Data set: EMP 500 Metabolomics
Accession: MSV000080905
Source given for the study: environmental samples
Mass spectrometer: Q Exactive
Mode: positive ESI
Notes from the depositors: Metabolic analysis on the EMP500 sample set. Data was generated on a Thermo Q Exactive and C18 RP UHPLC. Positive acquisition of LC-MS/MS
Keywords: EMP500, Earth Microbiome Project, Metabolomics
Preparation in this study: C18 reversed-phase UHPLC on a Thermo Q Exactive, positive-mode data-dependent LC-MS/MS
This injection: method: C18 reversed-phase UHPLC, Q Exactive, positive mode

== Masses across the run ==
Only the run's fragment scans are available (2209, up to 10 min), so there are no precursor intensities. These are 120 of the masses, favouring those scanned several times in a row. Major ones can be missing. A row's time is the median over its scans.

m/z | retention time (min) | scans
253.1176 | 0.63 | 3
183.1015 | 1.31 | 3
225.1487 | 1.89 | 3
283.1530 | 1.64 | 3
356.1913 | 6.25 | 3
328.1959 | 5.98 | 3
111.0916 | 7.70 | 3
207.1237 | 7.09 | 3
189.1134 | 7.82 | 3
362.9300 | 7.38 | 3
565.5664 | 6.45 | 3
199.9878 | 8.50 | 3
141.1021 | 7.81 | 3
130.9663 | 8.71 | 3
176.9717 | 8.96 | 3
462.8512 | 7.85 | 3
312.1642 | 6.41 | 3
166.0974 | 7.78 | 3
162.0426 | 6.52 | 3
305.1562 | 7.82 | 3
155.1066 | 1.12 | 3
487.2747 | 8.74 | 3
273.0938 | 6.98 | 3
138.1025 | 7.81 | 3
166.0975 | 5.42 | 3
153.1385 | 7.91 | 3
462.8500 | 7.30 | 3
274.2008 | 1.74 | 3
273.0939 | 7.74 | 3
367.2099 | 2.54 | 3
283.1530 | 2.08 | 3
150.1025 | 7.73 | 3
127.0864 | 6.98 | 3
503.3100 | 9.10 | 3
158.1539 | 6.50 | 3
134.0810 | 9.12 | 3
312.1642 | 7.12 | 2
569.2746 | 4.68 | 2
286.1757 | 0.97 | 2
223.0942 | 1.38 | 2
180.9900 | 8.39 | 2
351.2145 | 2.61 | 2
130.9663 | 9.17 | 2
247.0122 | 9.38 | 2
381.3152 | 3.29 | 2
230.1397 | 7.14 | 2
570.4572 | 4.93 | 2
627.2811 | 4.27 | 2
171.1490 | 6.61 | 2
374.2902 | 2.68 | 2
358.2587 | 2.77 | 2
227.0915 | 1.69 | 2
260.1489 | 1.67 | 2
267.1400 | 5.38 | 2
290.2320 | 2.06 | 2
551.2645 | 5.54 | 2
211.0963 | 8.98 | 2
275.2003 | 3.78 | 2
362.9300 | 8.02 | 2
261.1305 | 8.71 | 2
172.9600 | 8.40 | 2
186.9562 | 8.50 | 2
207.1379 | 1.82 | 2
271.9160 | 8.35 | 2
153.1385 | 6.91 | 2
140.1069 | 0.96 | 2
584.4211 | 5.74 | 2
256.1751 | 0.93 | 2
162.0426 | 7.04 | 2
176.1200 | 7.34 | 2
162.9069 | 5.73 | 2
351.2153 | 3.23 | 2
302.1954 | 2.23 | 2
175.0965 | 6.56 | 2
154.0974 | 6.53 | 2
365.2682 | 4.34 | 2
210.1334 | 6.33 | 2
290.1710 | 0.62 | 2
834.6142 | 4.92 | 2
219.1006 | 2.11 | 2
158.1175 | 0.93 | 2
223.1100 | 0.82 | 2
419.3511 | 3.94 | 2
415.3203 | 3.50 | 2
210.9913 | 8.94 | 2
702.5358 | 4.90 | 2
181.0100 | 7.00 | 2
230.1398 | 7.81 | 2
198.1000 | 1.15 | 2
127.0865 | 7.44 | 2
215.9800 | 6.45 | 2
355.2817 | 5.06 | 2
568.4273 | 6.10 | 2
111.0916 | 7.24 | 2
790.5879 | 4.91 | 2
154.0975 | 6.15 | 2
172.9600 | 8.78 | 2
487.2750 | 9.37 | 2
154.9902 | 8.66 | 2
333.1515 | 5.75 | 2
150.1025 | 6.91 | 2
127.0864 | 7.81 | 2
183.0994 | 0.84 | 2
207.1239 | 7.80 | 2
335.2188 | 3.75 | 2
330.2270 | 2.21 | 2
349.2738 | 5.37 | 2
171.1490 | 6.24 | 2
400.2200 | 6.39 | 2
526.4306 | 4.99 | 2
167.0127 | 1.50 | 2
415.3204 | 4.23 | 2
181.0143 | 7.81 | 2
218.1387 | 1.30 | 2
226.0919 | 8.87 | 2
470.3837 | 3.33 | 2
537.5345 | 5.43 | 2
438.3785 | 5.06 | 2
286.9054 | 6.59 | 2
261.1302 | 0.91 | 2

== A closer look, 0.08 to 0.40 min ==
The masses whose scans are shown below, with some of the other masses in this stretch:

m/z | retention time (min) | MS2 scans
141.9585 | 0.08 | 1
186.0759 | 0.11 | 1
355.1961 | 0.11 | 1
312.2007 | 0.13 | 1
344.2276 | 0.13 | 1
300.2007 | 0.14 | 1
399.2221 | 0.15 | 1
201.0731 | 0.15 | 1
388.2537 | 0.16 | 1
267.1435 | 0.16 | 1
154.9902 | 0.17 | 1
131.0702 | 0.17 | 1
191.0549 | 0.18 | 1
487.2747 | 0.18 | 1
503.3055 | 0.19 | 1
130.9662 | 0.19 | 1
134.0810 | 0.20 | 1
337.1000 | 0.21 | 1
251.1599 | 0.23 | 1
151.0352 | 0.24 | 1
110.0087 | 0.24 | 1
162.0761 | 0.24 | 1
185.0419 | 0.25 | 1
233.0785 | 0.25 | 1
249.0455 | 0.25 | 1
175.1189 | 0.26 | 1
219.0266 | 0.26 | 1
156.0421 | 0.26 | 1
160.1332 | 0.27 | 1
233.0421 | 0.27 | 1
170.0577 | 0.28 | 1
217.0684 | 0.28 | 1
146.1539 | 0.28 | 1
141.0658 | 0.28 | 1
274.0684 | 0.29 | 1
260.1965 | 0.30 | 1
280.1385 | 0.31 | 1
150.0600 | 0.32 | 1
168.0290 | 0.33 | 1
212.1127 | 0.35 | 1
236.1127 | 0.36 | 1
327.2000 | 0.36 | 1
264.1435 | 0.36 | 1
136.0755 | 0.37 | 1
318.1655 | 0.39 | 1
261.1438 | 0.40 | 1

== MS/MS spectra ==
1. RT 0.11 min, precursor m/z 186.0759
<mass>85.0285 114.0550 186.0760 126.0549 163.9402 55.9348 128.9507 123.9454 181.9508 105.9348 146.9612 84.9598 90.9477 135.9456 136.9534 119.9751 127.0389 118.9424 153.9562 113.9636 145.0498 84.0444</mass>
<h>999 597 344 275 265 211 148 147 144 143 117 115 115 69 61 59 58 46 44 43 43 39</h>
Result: Ion formula C8H12NO4+; adduct and structure open.
Fragment ions:
85.0285 = C4H5O2+ (loss of C4H7NO2)
114.0550 = C5H8NO2+ (loss of C3H4O2)
126.0549 = C6H8NO2+ (loss of C2H4O2)
127.0389 = C6H7O3+ (loss of C2H5NO)
145.0498 = C6H9O4+ (loss of C2H3N)
186.0760 = precursor

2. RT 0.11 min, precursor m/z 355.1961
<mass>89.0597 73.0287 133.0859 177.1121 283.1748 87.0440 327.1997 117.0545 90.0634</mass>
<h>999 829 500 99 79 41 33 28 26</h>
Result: C15H31O9+; most likely C15H30O9 as [M+H]+. No structure assigned.
Ranked candidates for C15H30O9 [M+H]+:
O=COCCOCCOCCOCCOCCOCCOCCO (in silico), p=22%
other, p=78%
Fragment ions:
73.0287 = C3H5O2+
87.0440 = C4H7O2+
89.0597 = C4H9O2+
133.0859 = C6H13O3+
177.1121 = C8H17O4+ (loss of C7H14O5)
283.1748 = C12H27O7+ (loss of C3H4O2)

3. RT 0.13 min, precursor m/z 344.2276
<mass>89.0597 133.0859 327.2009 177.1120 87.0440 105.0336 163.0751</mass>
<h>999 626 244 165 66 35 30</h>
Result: C14H30O8, seen as [M+NH4]+; assigned to heptaethylene glycol, OCCOCCOCCOCCOCCOCCOCCO. Class: Organooxygen compounds.
Ranked candidates for C14H30O8 [M+NH4]+:
heptaethylene glycol, OCCOCCOCCOCCOCCOCCOCCO, p=96%
other, p=4%
Fragment ions:
87.0440 = C4H7O2+
89.0597 = C4H9O2+ (piece *CCOCCO)
133.0859 = C6H13O3+ (piece *CCOCCOCCO)
177.1120 = C8H17O4+ (piece *CCOCCOCCOCCO)
327.2009 = C14H31O8+ (loss of NH3)

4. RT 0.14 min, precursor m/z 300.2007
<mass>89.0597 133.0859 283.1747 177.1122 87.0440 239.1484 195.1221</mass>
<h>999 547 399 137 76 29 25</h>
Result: C12H26O7, seen as [M+NH4]+; assigned to Hexaethylene glycol, OCCOCCOCCOCCOCCOCCO. Class: Organooxygen compounds.
Ranked candidates for C12H26O7 [M+NH4]+:
Hexaethylene glycol, OCCOCCOCCOCCOCCOCCO, p=95%
other, p=5%
Fragment ions:
87.0440 = C4H7O2+
89.0597 = C4H9O2+ (piece *CCOCCO)
133.0859 = C6H13O3+ (piece *CCOCCOCCO)
283.1747 = C12H27O7+ (loss of NH3)

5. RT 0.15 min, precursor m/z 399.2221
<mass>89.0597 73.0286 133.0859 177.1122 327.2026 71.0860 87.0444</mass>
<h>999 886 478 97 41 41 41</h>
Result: C17H35O10+; most likely C17H34O10 as [M+H]+. No structure assigned.
Ranked candidates for C17H34O10 [M+H]+:
O=COCCOCCOCCOCCOCCOCCOCCOCCO (in silico), p=17%
O=C(O)CCOCCOCCOCCOCCOCCOCCOCCO, p=15%
other, p=68%
Fragment ions:
71.0860 = C5H11+
73.0286 = C3H5O2+
87.0444 = C4H7O2+
89.0597 = C4H9O2+
133.0859 = C6H13O3+
177.1122 = C8H17O4+
327.2026 = C14H31O8+ (loss of C3H4O2)

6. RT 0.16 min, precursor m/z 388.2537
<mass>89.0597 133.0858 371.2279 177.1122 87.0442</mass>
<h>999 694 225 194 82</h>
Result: C16H34O9, seen as [M+NH4]+; assigned to Octaethylene glycol, OCCOCCOCCOCCOCCOCCOCCOCCO.
Ranked candidates for C16H34O9 [M+NH4]+:
Octaethylene glycol, OCCOCCOCCOCCOCCOCCOCCOCCO, p=91%
other, p=9%
Fragment ions:
87.0442 = C4H7O2+
89.0597 = C4H9O2+ (piece *CCOCCO)
133.0858 = C6H13O3+ (piece *CCOCCOCCO)
177.1122 = C8H17O4+ (piece *CCOCCOCCOCCO)
371.2279 = C16H35O9+ (loss of NH3)

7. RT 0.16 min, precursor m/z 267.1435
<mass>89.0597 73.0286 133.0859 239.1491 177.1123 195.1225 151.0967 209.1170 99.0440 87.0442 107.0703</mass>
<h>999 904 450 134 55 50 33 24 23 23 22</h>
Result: C11H23O7+; most likely C11H22O7 as [M+H]+. No structure assigned.
Ranked candidates for C11H22O7 [M+H]+:
O=COCCOCCOCCOCCOCCO (in silico), p=22%
other, p=78%
Fragment ions:
73.0286 = C3H5O2+ (loss of C8H18O5)
89.0597 = C4H9O2+ (loss of C7H14O5)
133.0859 = C6H13O3+ (loss of C5H10O4)
177.1123 = C8H17O4+ (loss of C3H6O3)
195.1225 = C8H19O5+ (loss of C3H4O2)
239.1491 = C10H23O6+ (loss of CO)

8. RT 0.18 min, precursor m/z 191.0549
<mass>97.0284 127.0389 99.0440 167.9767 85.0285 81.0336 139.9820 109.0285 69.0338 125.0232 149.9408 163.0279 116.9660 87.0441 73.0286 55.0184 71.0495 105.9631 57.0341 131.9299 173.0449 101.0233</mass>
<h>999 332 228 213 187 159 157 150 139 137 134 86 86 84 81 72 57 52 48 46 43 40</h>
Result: Ion formula C7H11O6+; adduct and structure open.
Fragment ions:
55.0184 = C3H3O+ (loss of C4H8O5)
57.0341 = C3H5O+ (loss of C4H6O5)
69.0338 = C4H5O+ (loss of C3H6O5)
71.0495 = C4H7O+ (loss of C3H4O5)
73.0286 = C3H5O2+ (loss of C4H6O4)
81.0336 = C5H5O+ (loss of C2H6O5)
85.0285 = C4H5O2+ (loss of C3H6O4)
87.0441 = C4H7O2+ (loss of C3H4O4)
97.0284 = C5H5O2+ (loss of C2H6O4)
99.0440 = C5H7O2+ (loss of C2H4O4)
101.0233 = C4H5O3+ (loss of C3H6O3)
109.0285 = C6H5O2+
125.0232 = C6H5O3+
127.0389 = C6H7O3+ (loss of CH2O2 + H2O)
173.0449 = C7H9O5+ (loss of H2O)

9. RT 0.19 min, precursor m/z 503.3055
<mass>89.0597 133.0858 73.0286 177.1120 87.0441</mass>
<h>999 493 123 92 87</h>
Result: Putatively undecaethylene glycol (C22H46O12, [M+H]+): OCCOCCOCCOCCOCCOCCOCCOCCOCCOCCOCCO. Compound class: Organic oxygen compounds > Organooxygen compounds.
Fragment ions:
87.0441 = C4H7O2+
89.0597 = C4H9O2+ (piece *CCOCCO)
133.0858 = C6H13O3+ (piece *CCOCCOCCO)
177.1120 = C8H17O4+ (piece *CCOCCOCCOCCO)

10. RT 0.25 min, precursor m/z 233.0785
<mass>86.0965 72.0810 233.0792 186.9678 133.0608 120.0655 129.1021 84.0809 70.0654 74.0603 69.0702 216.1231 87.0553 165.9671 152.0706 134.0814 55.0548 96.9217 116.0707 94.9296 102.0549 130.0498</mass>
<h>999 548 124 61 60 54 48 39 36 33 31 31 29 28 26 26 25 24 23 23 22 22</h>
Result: Low-mass fragments fit 120.0655 C4H10NO3+, 86.0965 C5H12N+, 72.0810 C4H10N+. Often a marker: 86.0965 (leucine or isoleucine immonium); isomers are possible.

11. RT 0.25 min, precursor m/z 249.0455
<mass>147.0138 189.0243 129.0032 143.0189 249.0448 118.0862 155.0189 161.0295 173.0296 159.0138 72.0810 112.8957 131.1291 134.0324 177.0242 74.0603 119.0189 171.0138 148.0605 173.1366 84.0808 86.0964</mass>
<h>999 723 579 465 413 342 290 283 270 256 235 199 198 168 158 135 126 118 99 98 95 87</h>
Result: Neutral losses: C2H4O2 to 189.0243.

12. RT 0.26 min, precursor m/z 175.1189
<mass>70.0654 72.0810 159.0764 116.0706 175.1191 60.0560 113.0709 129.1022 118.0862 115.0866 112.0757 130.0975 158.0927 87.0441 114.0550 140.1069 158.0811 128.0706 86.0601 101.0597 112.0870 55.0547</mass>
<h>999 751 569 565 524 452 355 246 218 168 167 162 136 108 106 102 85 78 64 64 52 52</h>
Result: Likely Arginine, NC(N)=NCCCC(N)C(=O)O (C6H14N4O2, [M+H]+). Class: Carboxylic acids and derivatives.
Ranked candidates for C6H14N4O2 [M+H]+:
Arginine, NC(N)=NCCCC(N)C(=O)O, p=89%
other, p=11%
Fragment ions:
55.0547 = C4H7+ (loss of C2H8N4O2)
70.0654 = C4H8N+ (loss of C2H7N3O2)
72.0810 = C4H10N+ (loss of C2H5N3O2)
86.0601 = C4H8NO+ (loss of C2H7N3O)
87.0441 = C4H7O2+ (loss of C2H8N4)
112.0870 = C5H10N3+ (loss of CH5NO2)
113.0709 = C5H9N2O+ (loss of CH6N2O)
114.0550 = C5H8NO2+ (loss of CH7N3)
115.0866 = C5H11N2O+ (loss of CH4N2O)
116.0706 = C5H10NO2+ (piece *CCCC(N)C(=O)O)
118.0862 = C5H12NO2+ (piece *CCCC(N)C(=O)O)
130.0975 = C5H12N3O+ (loss of CH3NO)
158.0927 = C6H12N3O2+ (loss of NH3)
175.1191 = precursor

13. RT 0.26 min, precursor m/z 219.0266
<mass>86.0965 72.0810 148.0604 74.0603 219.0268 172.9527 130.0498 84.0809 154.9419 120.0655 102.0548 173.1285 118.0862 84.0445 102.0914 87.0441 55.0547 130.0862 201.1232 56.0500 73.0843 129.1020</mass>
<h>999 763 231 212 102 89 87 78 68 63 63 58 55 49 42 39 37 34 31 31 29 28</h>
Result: Low-mass fragments fit 130.0498 C5H8NO3+, 102.0548 C4H8NO2+, 74.0603 C3H8NO+.

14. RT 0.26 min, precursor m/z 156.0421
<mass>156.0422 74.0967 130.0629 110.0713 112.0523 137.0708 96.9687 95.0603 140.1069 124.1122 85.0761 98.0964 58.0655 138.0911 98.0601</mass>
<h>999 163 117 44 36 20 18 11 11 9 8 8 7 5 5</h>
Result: Best ion formula, uncertain: C3H11NO4P+. A better scan would help confirm this.

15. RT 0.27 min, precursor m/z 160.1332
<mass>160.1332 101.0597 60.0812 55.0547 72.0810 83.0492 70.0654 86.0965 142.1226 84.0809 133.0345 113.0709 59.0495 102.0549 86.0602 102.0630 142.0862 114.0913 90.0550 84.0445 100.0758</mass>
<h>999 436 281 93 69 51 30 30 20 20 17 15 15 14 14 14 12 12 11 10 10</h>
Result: Ion formula C8H18NO2+; adduct and structure open.
Fragment ions:
55.0547 = C4H7+ (loss of C4H11NO2)
60.0812 = C3H10N+ (loss of C5H8O2)
70.0654 = C4H8N+ (loss of C4H10O2)
72.0810 = C4H10N+ (loss of C4H8O2)
83.0492 = C5H7O+
84.0809 = C5H10N+ (loss of C3H8O2)
86.0965 = C5H12N+ (loss of C3H6O2)
101.0597 = C5H9O2+ (loss of C3H9N)
142.1226 = C8H16NO+ (loss of H2O)
160.1332 = precursor

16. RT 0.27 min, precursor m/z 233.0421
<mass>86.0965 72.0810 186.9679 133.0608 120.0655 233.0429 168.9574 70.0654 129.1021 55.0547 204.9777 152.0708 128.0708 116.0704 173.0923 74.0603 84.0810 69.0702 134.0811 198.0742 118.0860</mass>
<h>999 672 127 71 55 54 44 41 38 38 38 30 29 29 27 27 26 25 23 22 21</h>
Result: Low-mass fragments fit 72.0810 C4H10N+.

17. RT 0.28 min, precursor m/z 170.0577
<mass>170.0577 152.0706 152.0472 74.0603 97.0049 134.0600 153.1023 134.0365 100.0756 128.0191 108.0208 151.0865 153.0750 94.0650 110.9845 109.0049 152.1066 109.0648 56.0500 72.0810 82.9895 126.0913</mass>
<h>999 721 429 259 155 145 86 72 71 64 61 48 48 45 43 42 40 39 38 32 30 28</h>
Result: C4H13NO4P+; most likely C4H12NO4P as [M+H]+. No structure assigned.

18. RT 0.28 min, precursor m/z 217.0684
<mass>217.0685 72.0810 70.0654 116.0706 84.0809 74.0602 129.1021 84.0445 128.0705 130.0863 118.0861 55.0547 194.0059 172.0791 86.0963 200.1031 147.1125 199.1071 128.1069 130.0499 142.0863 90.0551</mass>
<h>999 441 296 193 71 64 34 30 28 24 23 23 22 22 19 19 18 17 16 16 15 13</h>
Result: Low-mass fragments fit 84.0445 C4H6NO+, 74.0602 C3H8NO+, 70.0654 C4H8N+, 55.0547 C4H7+. Often a marker: 70.0654 (proline immonium); isomers are possible.

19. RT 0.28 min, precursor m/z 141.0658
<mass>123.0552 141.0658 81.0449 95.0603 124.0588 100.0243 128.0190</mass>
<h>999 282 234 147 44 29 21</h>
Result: Tentatively imidazole propionate, O=C(O)CCc1c[nH]cn1 (C6H8N2O2, [M+H]+). Class: Azoles.
Ranked candidates for C6H8N2O2 [M+H]+:
imidazole propionate, O=C(O)CCc1c[nH]cn1, p=53%
2-(1,2-dihydropyrazin-2-yl)acetic acid, O=C(O)CC1C=NC=CN1, p=5%
other, p=42%
Fragment ions:
81.0449 = C4H5N2+ (loss of C2H4O2)
95.0603 = C5H7N2+ (loss of CH2O2)
123.0552 = C6H7N2O+ (loss of H2O)
141.0658 = precursor

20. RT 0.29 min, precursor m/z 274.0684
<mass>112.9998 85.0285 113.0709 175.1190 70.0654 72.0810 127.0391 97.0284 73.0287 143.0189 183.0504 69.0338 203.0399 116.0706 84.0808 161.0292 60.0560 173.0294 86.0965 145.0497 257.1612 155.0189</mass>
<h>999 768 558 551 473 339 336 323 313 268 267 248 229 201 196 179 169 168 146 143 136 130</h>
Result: Best ion formula, uncertain: C9H17KNO6+. This ion alone may not settle the call.
Fragment ions:
69.0338 = C4H5O+
70.0654 = C4H8N+
72.0810 = C4H10N+
73.0287 = C3H5O2+
84.0808 = C5H10N+ (loss of C4H7KO6)
85.0285 = C4H5O2+ (loss of C5H12KNO4)
86.0965 = C5H12N+ (loss of C4H5KO6)
97.0284 = C5H5O2+
112.9998 = C3H6KO2+ (loss of C6H11NO4)
116.0706 = C5H10NO2+ (loss of C4H7KO4)
127.0391 = C6H7O3+
145.0497 = C6H9O4+ (loss of C3H8KNO2)

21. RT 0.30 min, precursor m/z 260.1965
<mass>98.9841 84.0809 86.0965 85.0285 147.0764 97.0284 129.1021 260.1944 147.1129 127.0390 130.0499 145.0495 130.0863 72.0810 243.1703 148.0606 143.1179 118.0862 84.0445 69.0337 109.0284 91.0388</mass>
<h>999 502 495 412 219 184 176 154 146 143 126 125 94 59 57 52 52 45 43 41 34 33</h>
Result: Low-mass fragments fit 147.1129 C6H15N2O2+, 147.0764 C5H11N2O3+, 143.1179 C7H15N2O+, 130.0863 C6H12NO2+, 130.0499 C5H8NO3+, 86.0965 C5H12N+, 85.0285 C4H5O2+, 84.0809 C5H10N+, 72.0810 C4H10N+. Often a marker: 86.0965 (leucine or isoleucine immonium), 84.0809 (lysine or pipecolate immonium); isomers are possible.

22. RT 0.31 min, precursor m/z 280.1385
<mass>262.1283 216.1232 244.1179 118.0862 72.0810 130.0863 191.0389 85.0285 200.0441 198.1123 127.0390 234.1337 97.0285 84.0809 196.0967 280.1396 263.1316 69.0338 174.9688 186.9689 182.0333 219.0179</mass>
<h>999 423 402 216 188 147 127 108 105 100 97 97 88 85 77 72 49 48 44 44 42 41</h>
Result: C11H22NO7+; most likely C11H21NO7 as [M+H]+. No structure assigned. Class: Carboxylic acids and derivatives.
Ranked candidates for C11H21NO7 [M+H]+:
N-(1-Deoxy-1-fructosyl)valine, CC(C)C(NCC1(O)OC(CO)C(O)C1O)C(=O)O, p=15%
CC(C)C(NCC(=O)C(O)C(O)C(O)CO)C(=O)O, p=8%
N-(1-deoxy-fructopyranos-1-yl)-valine betaine, CC(C)C(NCC1(O)OCC(O)C(O)C1O)C(=O)O, p=7%
other, p=70%
Fragment ions:
69.0338 = C4H5O+
72.0810 = C4H10N+
84.0809 = C5H10N+ (loss of C6H12O7)
85.0285 = C4H5O2+ (loss of C7H17NO5)
97.0285 = C5H5O2+
118.0862 = C5H12NO2+ (loss of C6H10O5)
127.0390 = C6H7O3+
130.0863 = C6H12NO2+ (loss of C5H10O5)
196.0967 = C10H14NO3+
198.1123 = C10H16NO3+
216.1232 = C10H18NO4+ (loss of CH2O2 + H2O)
234.1337 = C10H20NO5+ (loss of CH2O2)
244.1179 = C11H18NO5+ (loss of 2 H2O)
262.1283 = C11H20NO6+ (loss of H2O)
280.1396 = precursor

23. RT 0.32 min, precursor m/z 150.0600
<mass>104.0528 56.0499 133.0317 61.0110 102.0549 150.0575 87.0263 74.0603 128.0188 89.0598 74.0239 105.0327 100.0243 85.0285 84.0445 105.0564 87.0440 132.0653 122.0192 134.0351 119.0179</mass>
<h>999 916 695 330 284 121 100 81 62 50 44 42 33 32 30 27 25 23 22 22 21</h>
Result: C5H12NO2S+; most likely C5H11NO2S as [M+H]+. No structure assigned. Class: Carboxylic acids and derivatives.
Ranked candidates for C5H11NO2S [M+H]+:
Methionine, CSCCC(N)C(=O)O, p=15%
other, p=85%
Fragment ions:
56.0499 = C3H6N+ (loss of C2H6O2S)
61.0110 = C2H5S+ (loss of C3H7NO2)
74.0239 = C2H4NO2+ (loss of C3H8S)
74.0603 = C3H8NO+ (loss of C2H4OS)
87.0263 = C4H7S+ (loss of CH5NO2)
89.0598 = C4H9O2+ (loss of CH3NS)
102.0549 = C4H8NO2+ (loss of CH4S)
104.0528 = C4H10NS+ (loss of CH2O2)
133.0317 = C5H9O2S+ (loss of NH3)
150.0575 = precursor

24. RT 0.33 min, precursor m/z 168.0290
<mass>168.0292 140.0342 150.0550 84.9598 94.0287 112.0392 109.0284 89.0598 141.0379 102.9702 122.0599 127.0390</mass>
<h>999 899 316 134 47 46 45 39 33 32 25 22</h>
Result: Best ion formula, uncertain: C7H6NO4+. Possibly formed in the source.
Fragment ions:
94.0287 = C5H4NO+ (loss of C2H2O3)
109.0284 = C6H5O2+ (loss of CHNO2)
112.0392 = C5H6NO2+ (loss of C2O2)
140.0342 = C6H6NO3+ (loss of CO)
168.0292 = precursor

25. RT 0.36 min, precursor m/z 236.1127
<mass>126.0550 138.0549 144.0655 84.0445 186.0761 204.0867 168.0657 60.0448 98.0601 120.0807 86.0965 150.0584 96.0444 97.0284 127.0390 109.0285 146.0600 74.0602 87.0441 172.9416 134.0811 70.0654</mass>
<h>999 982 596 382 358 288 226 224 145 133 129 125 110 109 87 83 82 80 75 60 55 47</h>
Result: [M+H]+ of C9H17NO6; probably Methyl 2-acetamido-2-deoxy-glucopyranoside, COC1OC(CO)C(O)C(O)C1NC(C)=O or a near isomer. Class: Organooxygen compounds.
Ranked candidates for C9H17NO6 [M+H]+:
Methyl 2-acetamido-2-deoxy-glucopyranoside, COC1OC(CO)C(O)C(O)C1NC(C)=O, p=29%
COC1OC(CO)C(O)C(NC(C)=O)C1O, p=4%
COC1OC(C(O)CO)C(O)C1NC(C)=O, p=3%
other, p=64%
Fragment ions:
60.0448 = C2H6NO+ (loss of C7H12O5)
70.0654 = C4H8N+ (loss of C5H10O6)
74.0602 = C3H8NO+ (loss of C6H10O5)
84.0445 = C4H6NO+ (loss of C5H12O5)
86.0965 = C5H12N+ (loss of C4H6O6)
87.0441 = C4H7O2+ (loss of C5H11NO4)
96.0444 = C5H6NO+
97.0284 = C5H5O2+
98.0601 = C5H8NO+ (loss of C4H10O5)
109.0285 = C6H5O2+
120.0807 = C8H10N+
126.0550 = C6H8NO2+
127.0390 = C6H7O3+
134.0811 = C5H12NO3+ (loss of C4H6O3)
138.0549 = C7H8NO2+
144.0655 = C6H10NO3+ (loss of C3H8O3)
146.0600 = C9H8NO+
168.0657 = C8H10NO3+
186.0761 = C8H12NO4+
204.0867 = C8H14NO5+ (loss of CH4O)

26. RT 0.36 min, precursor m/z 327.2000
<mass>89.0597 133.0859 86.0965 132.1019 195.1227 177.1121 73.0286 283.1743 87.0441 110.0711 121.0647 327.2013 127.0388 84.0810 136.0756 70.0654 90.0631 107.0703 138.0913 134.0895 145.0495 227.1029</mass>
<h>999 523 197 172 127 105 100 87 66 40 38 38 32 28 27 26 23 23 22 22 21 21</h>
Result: Low-mass fragments fit 133.0859 C6H13O3+, 132.1019 C6H14NO2+, 89.0597 C4H9O2+, 87.0441 C4H7O2+, 86.0965 C5H12N+, 73.0286 C3H5O2+. Often a marker: 133.0859 (polyethylene glycol unit), 89.0597 (polyethylene glycol unit); isomers are possible.

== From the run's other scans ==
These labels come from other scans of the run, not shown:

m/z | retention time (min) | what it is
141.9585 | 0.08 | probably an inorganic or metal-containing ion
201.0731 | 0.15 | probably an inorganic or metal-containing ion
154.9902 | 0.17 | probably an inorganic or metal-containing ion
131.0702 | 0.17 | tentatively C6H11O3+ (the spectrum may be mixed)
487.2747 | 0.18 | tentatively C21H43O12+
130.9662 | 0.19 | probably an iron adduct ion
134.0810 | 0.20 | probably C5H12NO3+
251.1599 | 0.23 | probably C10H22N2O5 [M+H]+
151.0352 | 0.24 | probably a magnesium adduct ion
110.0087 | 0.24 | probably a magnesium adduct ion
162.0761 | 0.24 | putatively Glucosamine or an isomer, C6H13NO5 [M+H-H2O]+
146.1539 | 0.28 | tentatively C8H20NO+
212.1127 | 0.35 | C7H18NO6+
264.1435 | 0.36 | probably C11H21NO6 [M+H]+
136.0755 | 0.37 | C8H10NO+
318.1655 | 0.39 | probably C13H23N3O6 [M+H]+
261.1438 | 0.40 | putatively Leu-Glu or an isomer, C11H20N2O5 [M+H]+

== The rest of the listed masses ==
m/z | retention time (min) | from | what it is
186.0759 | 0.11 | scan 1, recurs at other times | C8H12NO4+ (perhaps background, or a peak's tail)
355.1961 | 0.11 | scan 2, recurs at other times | probably C15H30O9 [M+H]+ (perhaps background, or a peak's tail)
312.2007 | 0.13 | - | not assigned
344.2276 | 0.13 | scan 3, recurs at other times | heptaethylene glycol, C14H30O8 [M+NH4]+, usually a lab contaminant (perhaps background, or a peak's tail)
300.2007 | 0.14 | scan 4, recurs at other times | Hexaethylene glycol, C12H26O7 [M+NH4]+, usually a lab contaminant (perhaps background, or a peak's tail)
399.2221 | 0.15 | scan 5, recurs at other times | probably C17H34O10 [M+H]+ (perhaps background, or a peak's tail)
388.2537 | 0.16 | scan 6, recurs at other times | Octaethylene glycol, C16H34O9 [M+NH4]+, usually a lab contaminant (perhaps background, or a peak's tail)
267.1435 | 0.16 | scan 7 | probably C11H22O7 [M+H]+
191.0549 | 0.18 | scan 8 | C7H11O6+
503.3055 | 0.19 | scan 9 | putatively undecaethylene glycol, C22H46O12 [M+H]+, usually a lab contaminant
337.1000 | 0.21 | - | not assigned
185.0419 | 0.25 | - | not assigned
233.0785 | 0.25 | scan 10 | not assigned
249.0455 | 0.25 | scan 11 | not assigned
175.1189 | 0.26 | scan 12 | likely Arginine, C6H14N4O2 [M+H]+
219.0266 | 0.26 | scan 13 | not assigned
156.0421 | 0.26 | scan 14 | tentatively C3H11NO4P+
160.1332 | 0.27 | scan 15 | C8H18NO2+
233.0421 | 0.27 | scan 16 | not assigned
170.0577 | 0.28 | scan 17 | probably C4H12NO4P [M+H]+
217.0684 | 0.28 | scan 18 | not assigned
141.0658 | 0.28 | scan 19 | tentatively imidazole propionate, C6H8N2O2 [M+H]+
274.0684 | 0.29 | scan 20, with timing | probably [M+K]+ of the molecule that gives 236.1127 (likely Methyl 2-acetamido-2-deoxy-glucopyranoside or an isomer)
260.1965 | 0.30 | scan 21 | not assigned
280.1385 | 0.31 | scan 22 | probably C11H21NO7 [M+H]+
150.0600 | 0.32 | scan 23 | probably C5H11NO2S [M+H]+
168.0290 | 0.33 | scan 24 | tentatively C7H6NO4+
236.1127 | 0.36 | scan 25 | likely Methyl 2-acetamido-2-deoxy-glucopyranoside or an isomer, C9H17NO6 [M+H]+
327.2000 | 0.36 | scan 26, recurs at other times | not assigned (perhaps background, or a peak's tail)

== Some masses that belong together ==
- At 0.36 min, 2 masses probably come from one molecule, likely Methyl 2-acetamido-2-deoxy-glucopyranoside or an isomer (C9H17NO6): 236.1127 [M+H]+ and 274.0684 [M+K]+.